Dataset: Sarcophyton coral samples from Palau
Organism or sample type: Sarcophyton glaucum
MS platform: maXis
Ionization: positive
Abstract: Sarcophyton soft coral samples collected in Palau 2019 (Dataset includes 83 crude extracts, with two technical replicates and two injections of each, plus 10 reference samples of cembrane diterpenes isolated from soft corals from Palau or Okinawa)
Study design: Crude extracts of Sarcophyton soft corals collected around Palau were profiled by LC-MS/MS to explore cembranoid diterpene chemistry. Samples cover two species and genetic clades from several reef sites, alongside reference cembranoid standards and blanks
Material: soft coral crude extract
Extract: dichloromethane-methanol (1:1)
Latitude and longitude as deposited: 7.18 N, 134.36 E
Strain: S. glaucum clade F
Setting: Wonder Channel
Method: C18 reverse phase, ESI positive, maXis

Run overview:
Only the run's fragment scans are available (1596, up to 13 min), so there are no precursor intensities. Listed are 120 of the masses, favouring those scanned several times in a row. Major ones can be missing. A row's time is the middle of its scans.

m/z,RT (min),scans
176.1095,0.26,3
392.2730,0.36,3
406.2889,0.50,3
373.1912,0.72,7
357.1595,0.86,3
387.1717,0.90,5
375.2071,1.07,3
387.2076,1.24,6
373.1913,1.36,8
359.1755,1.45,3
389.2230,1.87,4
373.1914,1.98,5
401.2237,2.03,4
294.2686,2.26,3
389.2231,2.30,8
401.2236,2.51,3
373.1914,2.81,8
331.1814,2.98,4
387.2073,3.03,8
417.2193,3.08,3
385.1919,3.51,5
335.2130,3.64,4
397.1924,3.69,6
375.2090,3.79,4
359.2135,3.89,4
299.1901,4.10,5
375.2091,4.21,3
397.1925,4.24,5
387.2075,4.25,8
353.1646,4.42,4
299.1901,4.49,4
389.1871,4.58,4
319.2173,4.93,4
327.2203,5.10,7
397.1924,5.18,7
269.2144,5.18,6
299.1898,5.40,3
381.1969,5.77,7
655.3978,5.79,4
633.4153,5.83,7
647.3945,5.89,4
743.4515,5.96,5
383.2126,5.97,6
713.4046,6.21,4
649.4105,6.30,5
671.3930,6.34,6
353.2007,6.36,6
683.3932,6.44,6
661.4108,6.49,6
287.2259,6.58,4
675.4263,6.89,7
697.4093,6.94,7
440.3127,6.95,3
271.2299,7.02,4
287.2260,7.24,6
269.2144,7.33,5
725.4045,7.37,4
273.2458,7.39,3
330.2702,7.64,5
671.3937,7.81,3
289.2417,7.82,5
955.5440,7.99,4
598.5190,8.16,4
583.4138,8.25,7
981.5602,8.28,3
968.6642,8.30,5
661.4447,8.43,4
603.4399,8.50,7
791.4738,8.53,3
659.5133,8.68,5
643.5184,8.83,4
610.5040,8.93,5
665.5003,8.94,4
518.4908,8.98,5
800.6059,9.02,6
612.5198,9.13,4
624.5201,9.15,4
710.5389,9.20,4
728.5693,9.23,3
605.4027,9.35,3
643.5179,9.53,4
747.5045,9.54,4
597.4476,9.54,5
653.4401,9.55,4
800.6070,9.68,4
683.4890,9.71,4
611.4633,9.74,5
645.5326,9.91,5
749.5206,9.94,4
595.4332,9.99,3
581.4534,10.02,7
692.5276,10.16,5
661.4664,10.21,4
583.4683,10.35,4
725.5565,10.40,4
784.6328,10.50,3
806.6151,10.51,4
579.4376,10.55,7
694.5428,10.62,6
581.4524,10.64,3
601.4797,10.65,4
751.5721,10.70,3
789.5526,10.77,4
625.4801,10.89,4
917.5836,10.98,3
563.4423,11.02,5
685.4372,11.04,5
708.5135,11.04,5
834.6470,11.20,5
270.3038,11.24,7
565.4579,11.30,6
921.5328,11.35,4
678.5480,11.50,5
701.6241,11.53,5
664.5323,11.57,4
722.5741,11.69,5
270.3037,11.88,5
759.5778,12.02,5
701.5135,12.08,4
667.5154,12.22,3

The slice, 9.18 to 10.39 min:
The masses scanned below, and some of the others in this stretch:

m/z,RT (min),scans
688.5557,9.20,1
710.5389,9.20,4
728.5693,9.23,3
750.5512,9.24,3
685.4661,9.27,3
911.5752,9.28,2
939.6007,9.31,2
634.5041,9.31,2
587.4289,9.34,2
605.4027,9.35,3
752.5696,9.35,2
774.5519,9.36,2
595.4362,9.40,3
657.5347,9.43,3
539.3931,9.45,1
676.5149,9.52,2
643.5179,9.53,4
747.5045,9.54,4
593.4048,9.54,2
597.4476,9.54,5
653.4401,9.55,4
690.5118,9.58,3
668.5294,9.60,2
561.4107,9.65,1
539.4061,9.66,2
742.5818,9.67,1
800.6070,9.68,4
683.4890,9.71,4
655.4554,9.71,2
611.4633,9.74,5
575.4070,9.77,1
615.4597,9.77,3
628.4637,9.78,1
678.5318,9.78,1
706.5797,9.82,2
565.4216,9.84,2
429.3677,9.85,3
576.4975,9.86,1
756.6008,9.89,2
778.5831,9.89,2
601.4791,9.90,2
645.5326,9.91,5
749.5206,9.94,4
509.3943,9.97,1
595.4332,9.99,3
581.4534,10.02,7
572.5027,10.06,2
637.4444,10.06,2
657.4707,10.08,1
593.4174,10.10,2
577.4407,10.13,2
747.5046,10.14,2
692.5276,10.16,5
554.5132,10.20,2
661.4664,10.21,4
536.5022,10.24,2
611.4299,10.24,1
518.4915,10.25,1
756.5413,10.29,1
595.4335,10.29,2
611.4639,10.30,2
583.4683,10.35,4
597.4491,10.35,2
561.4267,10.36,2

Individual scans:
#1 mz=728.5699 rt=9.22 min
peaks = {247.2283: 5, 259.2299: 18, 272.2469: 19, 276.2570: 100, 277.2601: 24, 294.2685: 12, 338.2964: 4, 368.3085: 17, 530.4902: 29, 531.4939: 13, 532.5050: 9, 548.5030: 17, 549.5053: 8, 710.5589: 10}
Ion formula probably C41H78NO9+. This scan alone may not settle the call. Much of the strong signal is not assigned to this ion.

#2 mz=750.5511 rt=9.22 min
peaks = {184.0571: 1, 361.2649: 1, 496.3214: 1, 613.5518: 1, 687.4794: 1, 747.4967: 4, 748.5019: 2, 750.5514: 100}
Ion formula probably C41H77NNaO9+. This ion alone may not settle the call.

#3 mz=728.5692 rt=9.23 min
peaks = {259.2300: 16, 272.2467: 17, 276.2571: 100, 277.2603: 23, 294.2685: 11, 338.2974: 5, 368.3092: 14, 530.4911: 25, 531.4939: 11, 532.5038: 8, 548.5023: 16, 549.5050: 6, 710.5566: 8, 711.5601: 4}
Ion formula probably C41H78NO9+. This scan alone may not settle the call. Much of the strong signal is not assigned to this ion.

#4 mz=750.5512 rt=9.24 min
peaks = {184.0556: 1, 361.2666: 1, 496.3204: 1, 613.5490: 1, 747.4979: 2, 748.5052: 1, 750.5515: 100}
Ion formula probably C41H77NNaO9+. This ion alone may not settle the call.

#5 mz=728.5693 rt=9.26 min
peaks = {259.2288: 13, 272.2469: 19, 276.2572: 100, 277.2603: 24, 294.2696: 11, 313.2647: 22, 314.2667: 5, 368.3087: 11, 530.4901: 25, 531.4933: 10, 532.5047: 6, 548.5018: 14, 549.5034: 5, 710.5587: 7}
Ion formula probably C41H78NO9+. This scan alone may not settle the call. Much of the strong signal is not assigned to this ion.

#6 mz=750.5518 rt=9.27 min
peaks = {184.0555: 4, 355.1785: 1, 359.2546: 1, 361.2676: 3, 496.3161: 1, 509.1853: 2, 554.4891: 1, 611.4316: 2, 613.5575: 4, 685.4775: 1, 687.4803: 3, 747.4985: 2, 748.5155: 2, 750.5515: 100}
Ion formula probably C41H77NNaO9+. This ion alone may not settle the call.

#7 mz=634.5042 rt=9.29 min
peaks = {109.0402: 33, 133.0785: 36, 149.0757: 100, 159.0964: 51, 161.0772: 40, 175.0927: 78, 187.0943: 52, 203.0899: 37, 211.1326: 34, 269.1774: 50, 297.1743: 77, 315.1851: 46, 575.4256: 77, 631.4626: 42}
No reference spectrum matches. Formula: undetermined. Fragments with one fitting formula: 109.0402 C5H5N2O+.

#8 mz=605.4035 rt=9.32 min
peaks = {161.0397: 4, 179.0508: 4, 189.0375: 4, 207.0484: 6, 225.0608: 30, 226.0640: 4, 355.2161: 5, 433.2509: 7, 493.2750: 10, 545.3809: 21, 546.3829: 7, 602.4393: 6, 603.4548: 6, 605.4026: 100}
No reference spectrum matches. Formula: undetermined. Precursor loses C2H4O2 to 545.3809.

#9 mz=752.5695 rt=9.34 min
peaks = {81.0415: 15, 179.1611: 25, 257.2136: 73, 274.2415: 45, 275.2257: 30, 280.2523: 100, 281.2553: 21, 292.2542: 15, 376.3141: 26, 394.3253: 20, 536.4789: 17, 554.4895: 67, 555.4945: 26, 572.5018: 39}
Ion formula probably C43H78NO9+. This ion alone may not settle the call.

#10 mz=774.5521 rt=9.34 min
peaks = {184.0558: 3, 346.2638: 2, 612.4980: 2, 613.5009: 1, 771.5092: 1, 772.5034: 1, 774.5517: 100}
Ion formula probably C43H77NNaO9+. This scan alone may not settle the call.

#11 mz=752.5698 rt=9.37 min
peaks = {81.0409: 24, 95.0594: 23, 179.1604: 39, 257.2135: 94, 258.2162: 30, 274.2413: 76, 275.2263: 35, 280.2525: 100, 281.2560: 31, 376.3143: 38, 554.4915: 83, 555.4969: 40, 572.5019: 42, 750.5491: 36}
Ion formula probably C43H78NO9+. This ion alone may not settle the call.

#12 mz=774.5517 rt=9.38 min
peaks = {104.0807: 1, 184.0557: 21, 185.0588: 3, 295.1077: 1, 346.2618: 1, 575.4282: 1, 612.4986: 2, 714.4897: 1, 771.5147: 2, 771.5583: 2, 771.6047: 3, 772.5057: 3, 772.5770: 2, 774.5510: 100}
Ion formula probably C43H77NNaO9+. This scan alone may not settle the call.

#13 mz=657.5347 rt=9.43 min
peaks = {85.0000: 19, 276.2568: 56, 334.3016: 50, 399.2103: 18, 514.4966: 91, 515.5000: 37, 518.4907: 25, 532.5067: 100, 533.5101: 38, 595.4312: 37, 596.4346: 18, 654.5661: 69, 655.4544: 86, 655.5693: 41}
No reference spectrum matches. Formula: undetermined.

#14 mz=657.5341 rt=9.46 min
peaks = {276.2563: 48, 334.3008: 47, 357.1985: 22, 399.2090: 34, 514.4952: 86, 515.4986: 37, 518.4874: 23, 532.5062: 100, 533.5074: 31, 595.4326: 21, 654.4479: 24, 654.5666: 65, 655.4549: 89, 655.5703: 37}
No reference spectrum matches. Formula: undetermined.

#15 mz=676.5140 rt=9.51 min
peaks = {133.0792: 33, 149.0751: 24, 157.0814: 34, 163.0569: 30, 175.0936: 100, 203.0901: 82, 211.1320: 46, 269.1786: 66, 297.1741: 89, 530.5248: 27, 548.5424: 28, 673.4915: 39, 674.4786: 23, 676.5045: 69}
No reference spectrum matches. Formula: undetermined.

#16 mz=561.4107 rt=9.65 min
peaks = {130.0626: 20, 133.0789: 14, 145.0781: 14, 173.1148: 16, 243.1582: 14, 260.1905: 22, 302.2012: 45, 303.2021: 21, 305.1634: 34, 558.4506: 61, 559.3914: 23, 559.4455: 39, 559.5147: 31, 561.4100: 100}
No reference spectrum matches. Formula: undetermined.

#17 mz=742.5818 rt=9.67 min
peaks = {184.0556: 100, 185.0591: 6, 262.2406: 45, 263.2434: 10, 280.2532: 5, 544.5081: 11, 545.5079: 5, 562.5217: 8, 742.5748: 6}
The ion is C42H80NO9+. This scan alone may not settle the call. Much of the strong signal is not assigned to this ion.

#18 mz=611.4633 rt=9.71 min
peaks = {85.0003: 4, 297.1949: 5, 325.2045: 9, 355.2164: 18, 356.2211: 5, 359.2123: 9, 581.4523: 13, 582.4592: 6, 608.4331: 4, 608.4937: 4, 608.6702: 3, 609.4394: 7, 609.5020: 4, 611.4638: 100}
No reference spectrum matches. Formula: undetermined. Precursor loses CH2O to 581.4523.

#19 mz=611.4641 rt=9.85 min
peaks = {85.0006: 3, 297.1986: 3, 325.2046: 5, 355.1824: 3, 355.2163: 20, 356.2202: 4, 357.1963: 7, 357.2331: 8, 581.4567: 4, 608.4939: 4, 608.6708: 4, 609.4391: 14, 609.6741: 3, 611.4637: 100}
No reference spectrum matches. Formula: undetermined.

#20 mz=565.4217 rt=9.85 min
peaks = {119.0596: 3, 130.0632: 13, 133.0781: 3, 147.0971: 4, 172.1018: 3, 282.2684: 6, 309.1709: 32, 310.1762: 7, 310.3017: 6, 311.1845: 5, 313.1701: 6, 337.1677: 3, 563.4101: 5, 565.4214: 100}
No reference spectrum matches. Formula: undetermined.

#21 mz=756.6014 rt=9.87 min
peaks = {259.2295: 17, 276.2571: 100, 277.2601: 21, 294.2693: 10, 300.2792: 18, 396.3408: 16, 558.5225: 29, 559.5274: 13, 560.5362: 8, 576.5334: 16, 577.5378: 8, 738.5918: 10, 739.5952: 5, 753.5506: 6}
Ion formula probably C43H82NO9+. This scan alone may not settle the call. Much of the strong signal is not assigned to this ion.

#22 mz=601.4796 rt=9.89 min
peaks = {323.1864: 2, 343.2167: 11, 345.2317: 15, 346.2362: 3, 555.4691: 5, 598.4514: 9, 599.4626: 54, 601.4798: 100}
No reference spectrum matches. Formula candidates: C33H65N2O7+ 0.78. If right, neutral C33H64N2O7, [M+H]+.

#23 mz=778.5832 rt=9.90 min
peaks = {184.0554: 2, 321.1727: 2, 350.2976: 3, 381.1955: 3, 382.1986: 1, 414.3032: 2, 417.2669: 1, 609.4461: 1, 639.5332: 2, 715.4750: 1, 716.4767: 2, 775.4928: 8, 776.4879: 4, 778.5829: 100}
Ion formula probably C43H81NNaO9+. This ion alone may not settle the call.

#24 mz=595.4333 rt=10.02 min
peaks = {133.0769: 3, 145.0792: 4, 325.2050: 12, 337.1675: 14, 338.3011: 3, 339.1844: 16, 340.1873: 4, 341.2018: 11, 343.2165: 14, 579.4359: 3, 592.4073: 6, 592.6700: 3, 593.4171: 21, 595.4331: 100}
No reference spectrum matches. Formula: undetermined.

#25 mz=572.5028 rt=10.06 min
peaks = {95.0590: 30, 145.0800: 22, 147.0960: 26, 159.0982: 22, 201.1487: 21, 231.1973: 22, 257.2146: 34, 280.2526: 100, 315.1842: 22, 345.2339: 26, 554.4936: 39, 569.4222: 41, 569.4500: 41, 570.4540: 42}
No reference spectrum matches. Formula: undetermined.

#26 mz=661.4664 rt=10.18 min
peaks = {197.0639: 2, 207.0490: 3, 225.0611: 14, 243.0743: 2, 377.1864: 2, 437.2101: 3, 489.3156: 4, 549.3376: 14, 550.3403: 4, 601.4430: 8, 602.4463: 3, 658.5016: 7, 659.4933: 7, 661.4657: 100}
Ion formula probably C37H66NaO8+.

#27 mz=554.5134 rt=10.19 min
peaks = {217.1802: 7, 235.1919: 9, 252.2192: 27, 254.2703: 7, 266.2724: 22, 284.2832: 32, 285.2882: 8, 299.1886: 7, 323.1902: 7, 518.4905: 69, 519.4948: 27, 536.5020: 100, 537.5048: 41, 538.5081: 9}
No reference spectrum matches. Formula: undetermined. Precursor loses H2O to 536.5020, 2 H2O to 518.4905.

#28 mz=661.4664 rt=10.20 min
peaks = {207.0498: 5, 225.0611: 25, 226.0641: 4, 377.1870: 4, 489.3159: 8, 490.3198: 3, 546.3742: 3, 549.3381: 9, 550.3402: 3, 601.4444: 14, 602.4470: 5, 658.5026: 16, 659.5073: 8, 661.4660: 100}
Ion formula probably C37H66NaO8+.

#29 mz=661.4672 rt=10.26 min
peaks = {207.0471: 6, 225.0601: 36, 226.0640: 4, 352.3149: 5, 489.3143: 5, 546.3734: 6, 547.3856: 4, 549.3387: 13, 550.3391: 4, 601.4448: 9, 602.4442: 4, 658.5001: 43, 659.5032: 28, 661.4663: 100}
Ion formula probably C37H66NaO8+.

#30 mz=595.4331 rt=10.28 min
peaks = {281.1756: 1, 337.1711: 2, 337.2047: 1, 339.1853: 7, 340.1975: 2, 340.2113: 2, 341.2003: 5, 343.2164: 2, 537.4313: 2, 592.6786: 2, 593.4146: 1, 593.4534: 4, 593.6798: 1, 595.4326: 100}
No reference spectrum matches. Formula: undetermined.

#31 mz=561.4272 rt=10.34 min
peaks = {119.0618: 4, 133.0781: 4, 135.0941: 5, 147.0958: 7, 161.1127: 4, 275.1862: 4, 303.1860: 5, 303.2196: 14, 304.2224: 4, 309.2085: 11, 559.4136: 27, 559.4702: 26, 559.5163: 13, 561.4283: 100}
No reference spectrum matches. Formula: undetermined.

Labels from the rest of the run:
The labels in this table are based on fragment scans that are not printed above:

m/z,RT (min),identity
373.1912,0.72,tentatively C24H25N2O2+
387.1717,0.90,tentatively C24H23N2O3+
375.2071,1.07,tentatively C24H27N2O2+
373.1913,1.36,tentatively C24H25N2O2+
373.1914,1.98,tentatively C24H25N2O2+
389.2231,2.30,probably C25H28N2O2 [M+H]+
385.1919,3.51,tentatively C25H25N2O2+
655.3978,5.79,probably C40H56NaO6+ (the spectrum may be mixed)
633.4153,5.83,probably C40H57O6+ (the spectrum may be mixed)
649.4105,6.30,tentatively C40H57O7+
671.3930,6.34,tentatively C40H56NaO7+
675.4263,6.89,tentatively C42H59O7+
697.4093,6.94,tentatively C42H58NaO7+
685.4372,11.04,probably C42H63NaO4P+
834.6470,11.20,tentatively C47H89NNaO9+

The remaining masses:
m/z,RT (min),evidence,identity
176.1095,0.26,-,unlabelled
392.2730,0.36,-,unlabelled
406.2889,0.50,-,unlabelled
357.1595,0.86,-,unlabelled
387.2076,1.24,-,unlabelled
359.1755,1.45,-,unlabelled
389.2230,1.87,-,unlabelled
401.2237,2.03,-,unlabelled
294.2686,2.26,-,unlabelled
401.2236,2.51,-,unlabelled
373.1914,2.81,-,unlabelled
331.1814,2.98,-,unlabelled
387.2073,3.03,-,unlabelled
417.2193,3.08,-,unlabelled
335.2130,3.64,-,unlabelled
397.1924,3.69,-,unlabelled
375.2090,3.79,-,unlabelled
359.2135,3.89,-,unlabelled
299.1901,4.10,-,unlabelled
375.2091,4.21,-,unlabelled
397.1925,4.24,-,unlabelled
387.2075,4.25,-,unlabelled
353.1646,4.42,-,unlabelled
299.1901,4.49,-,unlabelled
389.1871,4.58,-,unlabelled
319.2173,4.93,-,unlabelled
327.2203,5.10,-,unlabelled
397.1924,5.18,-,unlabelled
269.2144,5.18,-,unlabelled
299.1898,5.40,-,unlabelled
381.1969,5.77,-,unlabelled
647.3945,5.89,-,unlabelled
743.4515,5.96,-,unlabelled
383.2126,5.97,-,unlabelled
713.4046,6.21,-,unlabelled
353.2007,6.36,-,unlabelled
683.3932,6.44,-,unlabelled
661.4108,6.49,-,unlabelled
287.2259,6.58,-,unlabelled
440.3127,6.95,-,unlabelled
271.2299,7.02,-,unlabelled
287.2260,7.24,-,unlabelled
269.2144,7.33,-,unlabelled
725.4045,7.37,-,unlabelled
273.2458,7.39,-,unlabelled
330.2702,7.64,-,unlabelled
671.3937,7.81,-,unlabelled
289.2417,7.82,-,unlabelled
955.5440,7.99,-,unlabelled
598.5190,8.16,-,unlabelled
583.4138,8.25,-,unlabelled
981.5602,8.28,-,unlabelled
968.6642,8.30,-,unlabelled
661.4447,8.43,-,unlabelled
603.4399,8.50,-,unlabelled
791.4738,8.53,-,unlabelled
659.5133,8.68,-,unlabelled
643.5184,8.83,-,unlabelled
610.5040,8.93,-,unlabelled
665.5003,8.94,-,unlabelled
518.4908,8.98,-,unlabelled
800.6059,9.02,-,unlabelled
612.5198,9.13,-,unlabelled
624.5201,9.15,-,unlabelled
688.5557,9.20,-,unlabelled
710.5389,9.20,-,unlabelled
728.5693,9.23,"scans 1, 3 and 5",tentatively C41H78NO9+ (the spectrum may be mixed)
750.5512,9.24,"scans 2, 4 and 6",tentatively C41H77NNaO9+
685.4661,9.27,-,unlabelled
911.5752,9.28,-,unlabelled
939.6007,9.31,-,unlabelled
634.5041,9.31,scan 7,unlabelled
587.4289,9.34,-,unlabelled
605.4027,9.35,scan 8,unlabelled
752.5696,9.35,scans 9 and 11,tentatively C43H78NO9+
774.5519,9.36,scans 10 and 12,tentatively C43H77NNaO9+
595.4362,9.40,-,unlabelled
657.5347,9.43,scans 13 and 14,unlabelled
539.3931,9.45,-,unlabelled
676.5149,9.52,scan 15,unlabelled
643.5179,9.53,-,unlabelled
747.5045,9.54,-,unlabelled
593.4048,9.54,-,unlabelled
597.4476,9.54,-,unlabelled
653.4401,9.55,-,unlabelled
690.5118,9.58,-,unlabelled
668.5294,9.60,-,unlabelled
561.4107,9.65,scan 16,unlabelled
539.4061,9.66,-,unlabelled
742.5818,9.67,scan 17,probably C42H80NO9+ (the spectrum may be mixed)
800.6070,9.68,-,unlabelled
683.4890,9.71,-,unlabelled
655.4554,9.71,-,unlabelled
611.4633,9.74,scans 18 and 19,unlabelled
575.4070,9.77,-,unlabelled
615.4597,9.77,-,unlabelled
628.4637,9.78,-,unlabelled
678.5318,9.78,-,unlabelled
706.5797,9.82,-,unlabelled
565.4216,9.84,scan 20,unlabelled
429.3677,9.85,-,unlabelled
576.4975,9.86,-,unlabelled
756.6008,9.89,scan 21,tentatively C43H82NO9+ (the spectrum may be mixed)
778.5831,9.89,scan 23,tentatively C43H81NNaO9+
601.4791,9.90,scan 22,unlabelled
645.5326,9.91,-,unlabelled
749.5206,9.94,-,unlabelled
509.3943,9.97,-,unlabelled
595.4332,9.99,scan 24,unlabelled
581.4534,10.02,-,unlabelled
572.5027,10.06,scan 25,unlabelled
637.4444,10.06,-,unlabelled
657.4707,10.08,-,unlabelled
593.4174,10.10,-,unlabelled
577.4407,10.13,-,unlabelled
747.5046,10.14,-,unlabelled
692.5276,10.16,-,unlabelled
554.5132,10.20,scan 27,unlabelled
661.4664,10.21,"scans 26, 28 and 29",tentatively C37H66NaO8+
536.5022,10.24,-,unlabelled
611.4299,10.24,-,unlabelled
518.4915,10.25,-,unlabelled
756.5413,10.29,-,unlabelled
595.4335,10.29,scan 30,unlabelled
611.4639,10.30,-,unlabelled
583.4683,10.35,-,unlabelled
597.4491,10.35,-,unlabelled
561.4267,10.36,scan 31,unlabelled
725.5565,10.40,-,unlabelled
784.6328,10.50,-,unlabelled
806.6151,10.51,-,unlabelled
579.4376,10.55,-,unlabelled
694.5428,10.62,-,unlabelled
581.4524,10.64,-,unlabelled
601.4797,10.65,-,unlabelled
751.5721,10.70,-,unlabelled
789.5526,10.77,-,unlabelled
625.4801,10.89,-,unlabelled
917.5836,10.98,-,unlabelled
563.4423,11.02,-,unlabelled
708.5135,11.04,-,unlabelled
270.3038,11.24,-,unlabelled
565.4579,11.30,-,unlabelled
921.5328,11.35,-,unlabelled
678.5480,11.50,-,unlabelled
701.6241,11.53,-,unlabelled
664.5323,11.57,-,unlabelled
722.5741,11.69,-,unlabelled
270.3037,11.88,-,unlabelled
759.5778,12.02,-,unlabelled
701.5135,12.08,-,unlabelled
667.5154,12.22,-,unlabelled